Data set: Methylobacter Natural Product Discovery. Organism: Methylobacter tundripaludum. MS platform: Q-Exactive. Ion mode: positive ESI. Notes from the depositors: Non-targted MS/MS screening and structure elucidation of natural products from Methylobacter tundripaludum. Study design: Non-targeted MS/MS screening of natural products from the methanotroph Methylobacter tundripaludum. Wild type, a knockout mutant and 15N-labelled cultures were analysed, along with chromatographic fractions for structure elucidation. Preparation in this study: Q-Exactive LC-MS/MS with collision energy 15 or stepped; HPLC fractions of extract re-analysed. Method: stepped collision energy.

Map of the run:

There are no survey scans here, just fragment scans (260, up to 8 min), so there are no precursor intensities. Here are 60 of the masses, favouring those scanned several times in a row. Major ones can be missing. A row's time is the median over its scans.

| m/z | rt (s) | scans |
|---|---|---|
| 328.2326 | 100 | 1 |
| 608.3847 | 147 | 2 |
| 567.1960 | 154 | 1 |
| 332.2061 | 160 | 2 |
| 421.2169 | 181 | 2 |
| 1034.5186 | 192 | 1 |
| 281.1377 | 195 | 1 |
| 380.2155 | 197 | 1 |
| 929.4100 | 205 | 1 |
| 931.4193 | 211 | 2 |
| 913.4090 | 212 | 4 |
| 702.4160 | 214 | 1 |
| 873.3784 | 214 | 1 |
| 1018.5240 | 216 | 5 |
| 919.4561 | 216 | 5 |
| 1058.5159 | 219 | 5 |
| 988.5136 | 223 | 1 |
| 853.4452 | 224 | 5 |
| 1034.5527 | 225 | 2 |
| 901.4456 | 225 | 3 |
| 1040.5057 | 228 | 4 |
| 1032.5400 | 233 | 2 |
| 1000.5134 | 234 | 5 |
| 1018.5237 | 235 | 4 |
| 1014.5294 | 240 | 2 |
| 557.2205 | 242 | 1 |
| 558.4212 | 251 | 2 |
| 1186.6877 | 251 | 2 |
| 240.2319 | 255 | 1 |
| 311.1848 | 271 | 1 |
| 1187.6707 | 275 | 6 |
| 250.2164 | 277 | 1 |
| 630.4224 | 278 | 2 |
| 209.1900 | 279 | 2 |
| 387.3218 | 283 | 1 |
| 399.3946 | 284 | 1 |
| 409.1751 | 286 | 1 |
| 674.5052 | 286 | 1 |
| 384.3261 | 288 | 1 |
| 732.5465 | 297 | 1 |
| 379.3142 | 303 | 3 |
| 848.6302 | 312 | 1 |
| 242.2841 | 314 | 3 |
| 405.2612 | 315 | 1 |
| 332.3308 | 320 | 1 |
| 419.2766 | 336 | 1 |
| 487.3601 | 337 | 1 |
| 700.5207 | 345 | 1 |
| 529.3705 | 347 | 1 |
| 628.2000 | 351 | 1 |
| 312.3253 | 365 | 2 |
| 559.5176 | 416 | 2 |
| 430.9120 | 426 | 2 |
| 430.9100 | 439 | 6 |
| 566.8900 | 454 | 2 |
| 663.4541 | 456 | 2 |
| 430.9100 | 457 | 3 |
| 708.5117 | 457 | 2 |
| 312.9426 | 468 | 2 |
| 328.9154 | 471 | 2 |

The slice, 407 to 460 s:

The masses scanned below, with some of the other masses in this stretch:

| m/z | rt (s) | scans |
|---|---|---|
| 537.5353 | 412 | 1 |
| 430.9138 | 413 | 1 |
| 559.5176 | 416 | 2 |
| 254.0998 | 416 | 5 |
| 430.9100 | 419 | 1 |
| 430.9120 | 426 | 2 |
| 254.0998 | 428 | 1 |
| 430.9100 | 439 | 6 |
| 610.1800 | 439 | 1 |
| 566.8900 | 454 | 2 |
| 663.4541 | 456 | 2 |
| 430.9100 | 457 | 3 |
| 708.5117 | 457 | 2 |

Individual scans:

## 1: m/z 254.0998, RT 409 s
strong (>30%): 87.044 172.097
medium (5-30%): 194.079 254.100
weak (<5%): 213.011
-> Tentatively 2-[acetyl(2-acetyloxyethyl)amino]ethyl acetate, CC(=O)OCCN(CCOC(C)=O)C(C)=O (C10H17NO5, [M+Na]+). Likely class: Carboxylic acids and derivatives.
Assigned peaks:
- 254.100 precursor
- 194.079 C8H13NNaO3+ (C2H4O2 lost)
- 172.097 C8H14NO3+ (C2H3NaO2 lost)
- 87.044 C4H7O2+
Structure candidates for C10H17NO5 [M+Na]+, most likely first:
- 2-[acetyl(2-acetyloxyethyl)amino]ethyl acetate, CC(=O)OCCN(CCOC(C)=O)C(C)=O (0.65)
- not listed (0.35)

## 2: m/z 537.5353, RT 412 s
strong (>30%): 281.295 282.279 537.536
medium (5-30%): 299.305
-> [M+H]+ of C34H68N2O2; probably N-[2-(hexadecanoylamino)ethyl]hexadecanamide, CCCCCCCCCCCCCCCC(=O)NCCNC(=O)CCCCCCCCCCCCCCC or a near isomer. Likely class: Fatty Acyls.
Assigned peaks:
- 537.536 precursor
- 299.305 C18H39N2O+
- 282.279 C18H36NO+
- 281.295 C18H37N2+

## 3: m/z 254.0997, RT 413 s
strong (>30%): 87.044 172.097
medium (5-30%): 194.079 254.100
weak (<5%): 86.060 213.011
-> Tentatively 2-[acetyl(2-acetyloxyethyl)amino]ethyl acetate, CC(=O)OCCN(CCOC(C)=O)C(C)=O (C10H17NO5, [M+Na]+). Likely class: Carboxylic acids and derivatives.
Assigned peaks:
- 254.100 precursor
- 194.079 C8H13NNaO3+ (C2H4O2 lost)
- 172.097 C8H14NO3+ (C2H3NaO2 lost)
- 87.044 C4H7O2+
Structure candidates for C10H17NO5 [M+Na]+, most likely first:
- 2-[acetyl(2-acetyloxyethyl)amino]ethyl acetate, CC(=O)OCCN(CCOC(C)=O)C(C)=O (0.65)
- not listed (0.35)

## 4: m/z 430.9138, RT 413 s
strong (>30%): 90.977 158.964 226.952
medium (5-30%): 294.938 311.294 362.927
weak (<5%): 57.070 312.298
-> Reads as salt cluster ion.

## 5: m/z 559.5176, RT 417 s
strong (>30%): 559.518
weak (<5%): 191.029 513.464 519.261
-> Appears at about the same time as scan 2, and together they fit one molecule, C34H68N2O2, as [M+H]+ there and [M+Na]+ here. So this ion is probably C34H68N2NaO2+.

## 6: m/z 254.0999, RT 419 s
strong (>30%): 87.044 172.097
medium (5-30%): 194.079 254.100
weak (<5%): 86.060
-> Tentatively 2-[acetyl(2-acetyloxyethyl)amino]ethyl acetate, CC(=O)OCCN(CCOC(C)=O)C(C)=O (C10H17NO5, [M+Na]+). Likely class: Carboxylic acids and derivatives.
Assigned peaks:
- 254.100 precursor
- 194.079 C8H13NNaO3+ (C2H4O2 lost)
- 172.097 C8H14NO3+ (C2H3NaO2 lost)
- 87.044 C4H7O2+
Structure candidates for C10H17NO5 [M+Na]+, most likely first:
- 2-[acetyl(2-acetyloxyethyl)amino]ethyl acetate, CC(=O)OCCN(CCOC(C)=O)C(C)=O (0.65)
- not listed (0.35)

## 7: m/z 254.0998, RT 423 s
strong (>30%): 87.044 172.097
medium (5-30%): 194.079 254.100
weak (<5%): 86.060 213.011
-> Tentatively 2-[acetyl(2-acetyloxyethyl)amino]ethyl acetate, CC(=O)OCCN(CCOC(C)=O)C(C)=O (C10H17NO5, [M+Na]+). Likely class: Carboxylic acids and derivatives.
Assigned peaks:
- 254.100 precursor
- 194.079 C8H13NNaO3+ (C2H4O2 lost)
- 172.097 C8H14NO3+ (C2H3NaO2 lost)
- 87.044 C4H7O2+
Structure candidates for C10H17NO5 [M+Na]+, most likely first:
- 2-[acetyl(2-acetyloxyethyl)amino]ethyl acetate, CC(=O)OCCN(CCOC(C)=O)C(C)=O (0.65)
- not listed (0.35)

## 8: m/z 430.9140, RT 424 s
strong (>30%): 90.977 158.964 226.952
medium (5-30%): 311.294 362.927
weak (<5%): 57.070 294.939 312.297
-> Reads as salt cluster ion.

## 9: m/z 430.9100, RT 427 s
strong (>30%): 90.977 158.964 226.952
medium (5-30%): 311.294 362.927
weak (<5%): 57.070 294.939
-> Reads as salt cluster ion.

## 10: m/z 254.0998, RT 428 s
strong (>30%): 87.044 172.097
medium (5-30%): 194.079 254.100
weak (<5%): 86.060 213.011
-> Tentatively 2-[acetyl(2-acetyloxyethyl)amino]ethyl acetate, CC(=O)OCCN(CCOC(C)=O)C(C)=O (C10H17NO5, [M+Na]+). Likely class: Carboxylic acids and derivatives.
Assigned peaks:
- 254.100 precursor
- 194.079 C8H13NNaO3+ (C2H4O2 lost)
- 172.097 C8H14NO3+ (C2H3NaO2 lost)
- 87.044 C4H7O2+
Structure candidates for C10H17NO5 [M+Na]+, most likely first:
- 2-[acetyl(2-acetyloxyethyl)amino]ethyl acetate, CC(=O)OCCN(CCOC(C)=O)C(C)=O (0.65)
- not listed (0.35)

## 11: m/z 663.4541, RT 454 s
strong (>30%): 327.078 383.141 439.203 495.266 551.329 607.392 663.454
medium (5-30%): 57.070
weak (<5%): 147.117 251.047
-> Composition C42H64O4P+; not identified further. Likely class: Organic phosphoric acids and derivatives.
Assigned peaks:
- 663.454 precursor
- 607.392 C38H56O4P+ (C4H8 lost)
- 551.329 C34H48O4P+
- 495.266 C30H40O4P+
- 439.203 C26H32O4P+
- 383.141 C22H24O4P+
- 327.078 C18H16O4P+
- 57.070 C4H9+

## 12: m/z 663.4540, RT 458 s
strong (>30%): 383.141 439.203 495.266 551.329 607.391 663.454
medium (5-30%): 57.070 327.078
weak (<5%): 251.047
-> Composition C42H64O4P+; not identified further. Likely class: Organic phosphoric acids and derivatives.
Assigned peaks:
- 663.454 precursor
- 607.391 C38H56O4P+ (C4H8 lost)
- 551.329 C34H48O4P+
- 495.266 C30H40O4P+
- 439.203 C26H32O4P+
- 383.141 C22H24O4P+
- 327.078 C18H16O4P+
- 57.070 C4H9+

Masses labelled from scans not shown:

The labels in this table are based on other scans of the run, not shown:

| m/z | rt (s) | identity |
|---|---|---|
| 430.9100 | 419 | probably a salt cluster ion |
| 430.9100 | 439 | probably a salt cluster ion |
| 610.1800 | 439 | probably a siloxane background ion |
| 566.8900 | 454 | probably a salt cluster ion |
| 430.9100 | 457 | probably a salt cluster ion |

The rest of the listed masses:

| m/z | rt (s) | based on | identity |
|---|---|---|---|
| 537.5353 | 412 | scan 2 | likely N-[2-(hexadecanoylamino)ethyl]hexadecanamide or an isomer, C34H68N2O2 [M+H]+, usually a lab contaminant |
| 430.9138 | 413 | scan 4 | probably a salt cluster ion |
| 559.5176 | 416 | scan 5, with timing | probably [M+Na]+ of the molecule that gives 537.5353 (likely N-[2-(hexadecanoylamino)ethyl]hexadecanamide or an isomer), usually a lab contaminant |
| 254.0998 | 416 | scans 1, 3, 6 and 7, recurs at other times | tentatively 2-[acetyl(2-acetyloxyethyl)amino]ethyl acetate, C10H17NO5 [M+Na]+, usually a lab contaminant (perhaps background, or a peak's tail) |
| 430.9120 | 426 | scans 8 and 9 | probably a salt cluster ion |
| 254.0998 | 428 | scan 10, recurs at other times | tentatively 2-[acetyl(2-acetyloxyethyl)amino]ethyl acetate, C10H17NO5 [M+Na]+, usually a lab contaminant (perhaps background, or a peak's tail) |
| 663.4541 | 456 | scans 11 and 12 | C42H64O4P+ |
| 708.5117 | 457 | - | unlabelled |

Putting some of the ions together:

- At 412 s, 2 masses probably come from one molecule, likely N-[2-(hexadecanoylamino)ethyl]hexadecanamide or an isomer (C34H68N2O2), usually a lab contaminant: 537.5353 [M+H]+ and 559.5176 [M+Na]+.